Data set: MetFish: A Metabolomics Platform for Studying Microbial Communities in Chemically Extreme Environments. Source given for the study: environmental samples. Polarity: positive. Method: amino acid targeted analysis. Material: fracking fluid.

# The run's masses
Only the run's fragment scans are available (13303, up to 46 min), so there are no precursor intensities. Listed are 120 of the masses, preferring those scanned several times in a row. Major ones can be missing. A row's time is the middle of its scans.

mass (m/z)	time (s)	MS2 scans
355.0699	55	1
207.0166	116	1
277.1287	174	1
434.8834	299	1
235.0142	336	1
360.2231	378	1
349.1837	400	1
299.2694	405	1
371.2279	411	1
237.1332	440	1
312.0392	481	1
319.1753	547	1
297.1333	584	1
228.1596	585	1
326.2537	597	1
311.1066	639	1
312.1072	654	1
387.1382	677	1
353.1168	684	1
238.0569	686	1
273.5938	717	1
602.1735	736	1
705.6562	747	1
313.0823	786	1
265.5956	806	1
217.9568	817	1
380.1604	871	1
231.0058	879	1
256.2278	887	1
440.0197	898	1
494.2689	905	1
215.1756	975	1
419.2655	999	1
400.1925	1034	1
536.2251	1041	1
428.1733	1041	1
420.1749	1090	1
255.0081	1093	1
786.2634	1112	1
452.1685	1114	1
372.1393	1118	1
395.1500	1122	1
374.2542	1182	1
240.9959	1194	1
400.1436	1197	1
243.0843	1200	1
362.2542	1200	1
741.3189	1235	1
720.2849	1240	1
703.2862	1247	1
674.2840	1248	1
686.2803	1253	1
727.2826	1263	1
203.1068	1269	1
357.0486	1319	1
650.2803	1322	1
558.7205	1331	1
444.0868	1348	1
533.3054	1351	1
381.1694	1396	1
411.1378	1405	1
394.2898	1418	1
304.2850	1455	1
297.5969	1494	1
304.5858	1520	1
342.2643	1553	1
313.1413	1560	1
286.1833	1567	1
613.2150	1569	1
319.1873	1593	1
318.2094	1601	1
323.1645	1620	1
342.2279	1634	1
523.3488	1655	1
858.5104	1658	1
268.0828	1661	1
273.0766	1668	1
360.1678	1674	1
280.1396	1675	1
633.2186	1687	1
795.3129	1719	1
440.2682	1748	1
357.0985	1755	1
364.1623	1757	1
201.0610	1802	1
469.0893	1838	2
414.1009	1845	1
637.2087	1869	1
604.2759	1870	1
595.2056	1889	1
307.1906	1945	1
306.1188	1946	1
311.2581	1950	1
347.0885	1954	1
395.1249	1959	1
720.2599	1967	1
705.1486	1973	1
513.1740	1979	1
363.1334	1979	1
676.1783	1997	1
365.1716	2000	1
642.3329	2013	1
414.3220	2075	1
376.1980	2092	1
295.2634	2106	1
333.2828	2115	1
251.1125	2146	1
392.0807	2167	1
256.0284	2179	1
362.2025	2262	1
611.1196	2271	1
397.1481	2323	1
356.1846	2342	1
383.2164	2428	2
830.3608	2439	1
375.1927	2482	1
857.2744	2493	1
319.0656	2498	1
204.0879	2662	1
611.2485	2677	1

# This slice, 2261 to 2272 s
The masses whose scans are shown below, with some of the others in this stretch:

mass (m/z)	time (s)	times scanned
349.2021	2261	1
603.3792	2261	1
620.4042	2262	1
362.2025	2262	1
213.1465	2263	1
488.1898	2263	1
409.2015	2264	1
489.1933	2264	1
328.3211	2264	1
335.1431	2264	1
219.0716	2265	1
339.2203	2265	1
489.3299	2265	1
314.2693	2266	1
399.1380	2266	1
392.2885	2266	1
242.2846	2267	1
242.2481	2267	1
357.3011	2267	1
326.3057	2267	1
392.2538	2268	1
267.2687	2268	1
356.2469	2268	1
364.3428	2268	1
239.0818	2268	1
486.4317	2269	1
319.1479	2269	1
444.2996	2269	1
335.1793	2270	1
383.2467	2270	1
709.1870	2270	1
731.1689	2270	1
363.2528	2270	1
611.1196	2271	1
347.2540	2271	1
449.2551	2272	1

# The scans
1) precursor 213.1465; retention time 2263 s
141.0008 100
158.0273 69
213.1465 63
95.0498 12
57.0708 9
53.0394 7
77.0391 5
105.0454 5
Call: By mass alone: 57.0708 C4H9+.

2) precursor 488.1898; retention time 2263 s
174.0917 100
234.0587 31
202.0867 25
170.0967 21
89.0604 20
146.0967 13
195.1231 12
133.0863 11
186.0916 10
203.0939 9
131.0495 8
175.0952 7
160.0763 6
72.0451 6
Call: By mass alone: 146.0967 C10H12N+, 89.0604 C4H9O2+, 72.0451 C3H6NO+. Commonly read as 89.0604 (polyethylene glycol unit), though other structures fit.

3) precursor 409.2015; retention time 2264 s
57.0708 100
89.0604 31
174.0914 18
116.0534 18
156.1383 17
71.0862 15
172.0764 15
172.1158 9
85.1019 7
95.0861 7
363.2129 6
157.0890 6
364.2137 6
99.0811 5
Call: By mass alone: 99.0811 C6H11O+, 95.0861 C7H11+, 89.0604 C4H9O2+, 85.1019 C6H13+, 71.0862 C5H11+, 57.0708 C4H9+. Commonly read as 89.0604 (polyethylene glycol unit), though other structures fit.

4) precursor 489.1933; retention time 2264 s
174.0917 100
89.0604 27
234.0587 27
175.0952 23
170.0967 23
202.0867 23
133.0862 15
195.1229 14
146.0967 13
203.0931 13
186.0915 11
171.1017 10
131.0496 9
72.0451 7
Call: By mass alone: 146.0967 C10H12N+, 89.0604 C4H9O2+, 72.0451 C3H6NO+. Commonly read as 89.0604 (polyethylene glycol unit), though other structures fit.

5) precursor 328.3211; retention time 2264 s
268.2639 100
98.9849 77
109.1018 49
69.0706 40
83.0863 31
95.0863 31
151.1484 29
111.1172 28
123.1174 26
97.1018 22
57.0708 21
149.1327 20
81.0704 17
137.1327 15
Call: The ion is C20H42NO2+. Confidence 0.99.
Annotated peaks: 57.0708 C4H9+ | 69.0706 C5H9+ | 81.0704 C6H9+ | 83.0863 C6H11+ | 95.0863 C7H11+ | 97.1018 C7H13+ | 109.1018 C8H13+ | 111.1172 C8H15+ | 123.1174 C9H15+ | 137.1327 C10H17+ | 149.1327 C11H17+ | 151.1484 C11H19+ | 268.2639 C17H34NO+ (C3H8O lost)

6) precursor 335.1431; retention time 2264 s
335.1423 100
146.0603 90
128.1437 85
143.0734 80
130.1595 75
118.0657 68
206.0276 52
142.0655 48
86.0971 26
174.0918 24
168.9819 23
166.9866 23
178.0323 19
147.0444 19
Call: Tentative formulas, best first: C17H23N2O3S+ 0.86. Top candidate: [M+H]+ of C17H22N2O3S. Under C17H23N2O3S+: fragment formulas: 206.0276 C10H8NO2S+, 178.0323 C9H8NOS+, 147.0444 C9H7O2+, 146.0603 C9H8NO+, 142.0655 C10H8N+, 128.1437 C8H18N+, 118.0657 C8H8N+, 86.0971 C5H12N+.

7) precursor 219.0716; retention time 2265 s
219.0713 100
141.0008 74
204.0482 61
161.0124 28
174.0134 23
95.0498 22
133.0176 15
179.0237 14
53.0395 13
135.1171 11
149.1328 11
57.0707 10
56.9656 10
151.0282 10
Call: Mass differences fit C2H7N to 174.0134.

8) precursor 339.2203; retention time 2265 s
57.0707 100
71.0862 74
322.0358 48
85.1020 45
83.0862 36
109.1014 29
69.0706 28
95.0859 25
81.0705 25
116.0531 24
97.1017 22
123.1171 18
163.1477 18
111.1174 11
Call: By mass alone: 123.1171 C9H15+, 111.1174 C8H15+, 109.1014 C8H13+, 97.1017 C7H13+, 95.0859 C7H11+, 85.1020 C6H13+, 83.0862 C6H11+, 81.0705 C6H9+, 71.0862 C5H11+, 69.0706 C5H9+, 57.0707 C4H9+.

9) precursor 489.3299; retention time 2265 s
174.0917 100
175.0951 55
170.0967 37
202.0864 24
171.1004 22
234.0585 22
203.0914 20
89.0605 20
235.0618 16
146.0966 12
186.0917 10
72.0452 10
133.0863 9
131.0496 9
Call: By mass alone: 146.0966 C10H12N+, 89.0605 C4H9O2+, 72.0452 C3H6NO+. Commonly read as 89.0605 (polyethylene glycol unit), though other structures fit.

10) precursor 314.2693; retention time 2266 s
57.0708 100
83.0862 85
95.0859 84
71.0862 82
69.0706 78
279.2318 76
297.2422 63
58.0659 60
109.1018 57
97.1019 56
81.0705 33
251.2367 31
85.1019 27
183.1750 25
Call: The ion is C18H36NO3+. Confidence 0.99.
Annotated peaks: 57.0708 C4H9+ | 69.0706 C5H9+ | 71.0862 C5H11+ | 81.0705 C6H9+ | 83.0862 C6H11+ | 85.1019 C6H13+ | 95.0859 C7H11+ | 97.1019 C7H13+ | 109.1018 C8H13+ | 183.1750 C12H23O+ (C6H13NO2 lost)

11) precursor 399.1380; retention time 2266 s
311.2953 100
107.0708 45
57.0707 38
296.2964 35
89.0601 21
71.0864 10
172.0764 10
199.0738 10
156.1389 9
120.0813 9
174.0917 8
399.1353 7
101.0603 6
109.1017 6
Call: By mass alone: 156.1389 C9H18NO+, 120.0813 C8H10N+, 109.1017 C8H13+, 107.0708 C4H11O3+, 101.0603 C5H9O2+, 89.0601 C4H9O2+, 71.0864 C5H11+, 57.0707 C4H9+. Commonly read as 89.0601 (polyethylene glycol unit), though other structures fit.

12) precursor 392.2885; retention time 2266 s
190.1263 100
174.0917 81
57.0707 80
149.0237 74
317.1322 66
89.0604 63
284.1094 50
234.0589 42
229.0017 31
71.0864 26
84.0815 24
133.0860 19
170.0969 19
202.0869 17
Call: By mass alone: 89.0604 C4H9O2+, 84.0815 C5H10N+, 71.0864 C5H11+, 57.0707 C4H9+. Commonly read as 89.0604 (polyethylene glycol unit), 84.0815 (lysine or pipecolate immonium), though other structures fit.

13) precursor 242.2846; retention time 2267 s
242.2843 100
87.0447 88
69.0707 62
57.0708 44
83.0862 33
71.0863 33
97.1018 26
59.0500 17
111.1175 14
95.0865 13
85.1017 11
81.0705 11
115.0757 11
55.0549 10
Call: The ion is C16H36N+. Confidence 0.92.
Annotated peaks: 55.0549 C4H7+ | 57.0708 C4H9+ (C12H27N lost) | 69.0707 C5H9+ | 71.0863 C5H11+ (C11H25N lost) | 83.0862 C6H11+ | 85.1017 C6H13+ (C10H23N lost) | 97.1018 C7H13+ | 111.1175 C8H15+ | 242.2843 C16H36N+ (precursor)

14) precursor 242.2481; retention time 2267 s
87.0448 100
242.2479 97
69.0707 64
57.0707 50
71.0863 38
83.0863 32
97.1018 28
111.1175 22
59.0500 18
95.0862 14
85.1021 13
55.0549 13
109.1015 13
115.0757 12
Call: The ion is C15H32NO+. Confidence 1.00.
Annotated peaks: 55.0549 C4H7+ (C11H25NO lost) | 57.0707 C4H9+ (C11H23NO lost) | 59.0500 C3H7O+ (C12H25N lost) | 69.0707 C5H9+ (C10H23NO lost) | 71.0863 C5H11+ (C10H21NO lost) | 83.0863 C6H11+ (C9H21NO lost) | 85.1021 C6H13+ (C9H19NO lost) | 95.0862 C7H11+ | 97.1018 C7H13+ (C8H19NO lost) | 109.1015 C8H13+ | 111.1175 C8H15+ (C7H17NO lost) | 242.2479 C15H32NO+ (precursor)

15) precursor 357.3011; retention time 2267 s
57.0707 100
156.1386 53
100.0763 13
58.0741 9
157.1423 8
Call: Tentative composition C21H41O4+. Confidence 0.53.
Annotated peaks: 57.0707 C4H9+

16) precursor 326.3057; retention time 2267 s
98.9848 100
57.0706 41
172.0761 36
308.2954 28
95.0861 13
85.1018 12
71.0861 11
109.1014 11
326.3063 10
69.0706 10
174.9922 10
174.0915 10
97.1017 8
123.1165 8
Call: The ion is C20H40NO2+.

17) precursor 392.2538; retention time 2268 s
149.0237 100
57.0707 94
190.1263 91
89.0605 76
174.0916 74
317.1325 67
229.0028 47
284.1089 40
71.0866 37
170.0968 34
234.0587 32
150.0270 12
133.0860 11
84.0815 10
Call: By mass alone: 89.0605 C4H9O2+, 84.0815 C5H10N+, 71.0866 C5H11+, 57.0707 C4H9+. Commonly read as 89.0605 (polyethylene glycol unit), though other structures fit.

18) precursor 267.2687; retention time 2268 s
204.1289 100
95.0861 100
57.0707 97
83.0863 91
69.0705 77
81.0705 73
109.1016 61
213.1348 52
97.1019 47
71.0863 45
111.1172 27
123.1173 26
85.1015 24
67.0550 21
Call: The ion is C18H35O+. Confidence 1.00. Class: Fatty Acyls.
Annotated peaks: 57.0707 C4H9+ | 67.0550 C5H7+ | 69.0705 C5H9+ (C13H26O lost) | 71.0863 C5H11+ (C13H24O lost) | 81.0705 C6H9+ (C12H26O lost) | 83.0863 C6H11+ (C12H24O lost) | 85.1015 C6H13+ (C12H22O lost) | 95.0861 C7H11+ (C11H24O lost) | 97.1019 C7H13+ (C11H22O lost) | 109.1016 C8H13+ (C10H22O lost) | 111.1172 C8H15+ (C10H20O lost) | 123.1173 C9H15+ (C9H20O lost)

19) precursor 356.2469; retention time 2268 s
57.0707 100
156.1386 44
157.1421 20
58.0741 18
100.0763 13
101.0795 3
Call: By mass alone: 100.0763 C5H10NO+, 57.0707 C4H9+.

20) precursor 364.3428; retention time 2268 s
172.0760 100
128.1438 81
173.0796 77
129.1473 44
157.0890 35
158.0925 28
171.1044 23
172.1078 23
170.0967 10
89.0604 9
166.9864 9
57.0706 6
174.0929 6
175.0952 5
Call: By mass alone: 128.1438 C8H18N+, 89.0604 C4H9O2+, 57.0706 C4H9+.

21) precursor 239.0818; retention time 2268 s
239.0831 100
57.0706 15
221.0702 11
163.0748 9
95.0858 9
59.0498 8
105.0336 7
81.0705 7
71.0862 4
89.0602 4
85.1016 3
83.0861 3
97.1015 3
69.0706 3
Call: The ion is C14H11N2O2+. A better scan would help confirm this.

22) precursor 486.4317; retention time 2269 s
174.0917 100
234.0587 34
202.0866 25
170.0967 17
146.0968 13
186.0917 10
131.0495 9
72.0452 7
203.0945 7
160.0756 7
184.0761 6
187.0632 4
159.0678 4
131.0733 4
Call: By mass alone: 146.0968 C10H12N+, 72.0452 C3H6NO+.

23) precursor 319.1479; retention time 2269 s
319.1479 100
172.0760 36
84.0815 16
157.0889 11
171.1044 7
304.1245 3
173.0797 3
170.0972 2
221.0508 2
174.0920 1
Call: Likely N,N-dimethyl-5-piperidin-1-ylsulfonylnaphthalen-1-amine, CN(C)c1cccc2c(S(=O)(=O)N3CCCCC3)cccc12 (C17H22N2O2S, [M+H]+). Confidence 0.74. Class: Naphthalenes.
Ranked candidates for C17H22N2O2S [M+H]+: N,N-dimethyl-5-piperidin-1-ylsulfonylnaphthalen-1-amine, CN(C)c1cccc2c(S(=O)(=O)N3CCCCC3)cccc12: 0.74 | not listed: 0.26
Annotated peaks: 84.0815 C5H10N+ tetrahydropyridinium (piperidine type) | 157.0889 C11H11N+• | 172.0760 C11H10NO+ (C6H13NOS lost) | 319.1479 C17H23N2O2S+ (precursor)

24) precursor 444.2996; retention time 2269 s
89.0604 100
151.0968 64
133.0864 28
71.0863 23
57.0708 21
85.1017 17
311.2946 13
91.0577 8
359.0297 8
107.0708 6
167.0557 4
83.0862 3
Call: Likely formula C20H42O7S ([M+NH4]+, ion C20H46NO7S+). Confidence 0.74.
Ranked candidates for C20H42O7S [M+NH4]+: 2-[2-(2-tetradecoxyethoxy)ethoxy]ethyl hydrogen sulfate, CCCCCCCCCCCCCCOCCOCCOCCOS(=O)(=O)O: 0.38 | not listed: 0.62
Annotated peaks: 57.0708 C4H9+ | 71.0863 C5H11+ | 85.1017 C6H13+ | 89.0604 C4H9O2+ | 91.0577 C4H11S+ | 107.0708 C4H11O3+ | 133.0864 C6H13O3+ | 151.0968 C6H15O4+

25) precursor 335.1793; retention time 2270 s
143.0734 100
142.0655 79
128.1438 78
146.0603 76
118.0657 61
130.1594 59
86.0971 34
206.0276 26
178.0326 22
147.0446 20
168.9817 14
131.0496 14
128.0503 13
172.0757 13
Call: Tentatively 6-amino-N,N-dibutylnaphthalene-1-sulfonamide, CCCCN(CCCC)S(=O)(=O)c1cccc2cc(N)ccc12 or a related isomer (C18H26N2O2S, [M+H]+). Confidence 0.50.
Annotated peaks: 86.0971 C5H12N+ | 118.0657 C8H8N+ | 128.0503 C9H6N+ | 128.1438 C8H18N+ | 130.1594 C8H20N+ | 131.0496 C9H7O+ | 142.0655 C10H8N+ (C8H19NO2S lost) | 143.0734 C10H9N+• | 146.0603 C9H8NO+ (C9H19NOS lost) | 147.0446 C9H7O2+ (C9H20N2S lost) | 172.0757 C11H10NO+ (C7H17NOS lost) | 178.0326 C9H8NOS+ (C9H19NO lost) | 206.0276 C10H8NO2S+ (C8H19N lost)

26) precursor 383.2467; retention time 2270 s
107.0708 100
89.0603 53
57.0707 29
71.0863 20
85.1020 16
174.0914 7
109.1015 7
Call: Tentatively 2-(2-tetradecoxyethoxy)ethyl hydrogen sulfate, CCCCCCCCCCCCCCOCCOCCOS(=O)(=O)O or a related isomer (C18H38O6S, [M+H]+). Confidence 0.51. Class: Organic sulfuric acids and derivatives.
Ranked candidates for C18H38O6S [M+H]+: 2-(2-tetradecoxyethoxy)ethyl hydrogen sulfate, CCCCCCCCCCCCCCOCCOCCOS(=O)(=O)O: 0.38 | not listed: 0.62
Annotated peaks: 57.0707 C4H9+ | 71.0863 C5H11+ | 85.1020 C6H13+ | 89.0603 C4H9O2+ | 107.0708 C4H11O3+ | 109.1015 C8H13+

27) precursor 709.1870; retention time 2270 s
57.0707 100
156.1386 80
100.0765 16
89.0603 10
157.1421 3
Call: By mass alone: 100.0765 C5H10NO+, 89.0603 C4H9O2+, 57.0707 C4H9+.

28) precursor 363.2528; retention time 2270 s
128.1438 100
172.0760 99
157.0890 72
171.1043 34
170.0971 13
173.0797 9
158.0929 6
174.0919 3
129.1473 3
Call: By mass alone: 128.1438 C8H18N+.

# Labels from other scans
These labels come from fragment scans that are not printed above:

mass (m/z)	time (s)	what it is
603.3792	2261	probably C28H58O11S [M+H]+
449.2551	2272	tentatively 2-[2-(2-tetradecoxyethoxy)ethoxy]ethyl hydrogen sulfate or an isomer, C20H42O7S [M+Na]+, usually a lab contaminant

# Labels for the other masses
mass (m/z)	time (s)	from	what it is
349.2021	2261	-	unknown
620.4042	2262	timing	probably [M+NH4]+ of the molecule that gives 603.3792 (C28H58O11S)
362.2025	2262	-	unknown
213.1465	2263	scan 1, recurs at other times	unknown (perhaps background, or a peak's tail)
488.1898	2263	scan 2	unknown
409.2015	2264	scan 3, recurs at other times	unknown (perhaps background, or a peak's tail)
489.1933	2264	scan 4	unknown
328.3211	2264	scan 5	C20H42NO2+
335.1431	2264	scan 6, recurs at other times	unknown (perhaps background, or a peak's tail)
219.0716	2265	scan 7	unknown
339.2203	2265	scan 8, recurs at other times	unknown (perhaps background, or a peak's tail)
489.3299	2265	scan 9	unknown
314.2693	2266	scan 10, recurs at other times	C18H36NO3+ (perhaps background, or a peak's tail)
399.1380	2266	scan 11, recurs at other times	unknown (perhaps background, or a peak's tail)
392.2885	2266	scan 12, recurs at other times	unknown (perhaps background, or a peak's tail)
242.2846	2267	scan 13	C16H36N+
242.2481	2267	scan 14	C15H32NO+
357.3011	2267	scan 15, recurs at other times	tentatively C21H41O4+ (perhaps background, or a peak's tail)
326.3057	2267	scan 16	probably C20H40NO2+
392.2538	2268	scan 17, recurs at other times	unknown (perhaps background, or a peak's tail)
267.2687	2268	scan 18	C18H35O+
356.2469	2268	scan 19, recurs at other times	unknown (perhaps background, or a peak's tail)
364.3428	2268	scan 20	unknown
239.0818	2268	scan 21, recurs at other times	probably C14H11N2O2+ (perhaps background, or a peak's tail)
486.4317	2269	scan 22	unknown
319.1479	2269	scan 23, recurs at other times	likely N,N-dimethyl-5-piperidin-1-ylsulfonylnaphthalen-1-amine, C17H22N2O2S [M+H]+ (perhaps background, or a peak's tail)
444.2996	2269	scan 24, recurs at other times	probably C20H42O7S [M+NH4]+ (perhaps background, or a peak's tail)
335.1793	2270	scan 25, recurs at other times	tentatively 6-amino-N,N-dibutylnaphthalene-1-sulfonamide or an isomer, C18H26N2O2S [M+H]+ (perhaps background, or a peak's tail)
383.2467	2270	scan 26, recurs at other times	tentatively 2-(2-tetradecoxyethoxy)ethyl hydrogen sulfate or an isomer, C18H38O6S [M+H]+, usually a lab contaminant (perhaps background, or a peak's tail)
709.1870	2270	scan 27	unknown
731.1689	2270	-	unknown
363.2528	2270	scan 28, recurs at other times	unknown (perhaps background, or a peak's tail)
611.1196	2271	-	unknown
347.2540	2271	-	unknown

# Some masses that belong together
- At 2261 s, 2 masses probably come from one molecule, C28H58O11S: 603.3792 [M+H]+ and 620.4042 [M+NH4]+.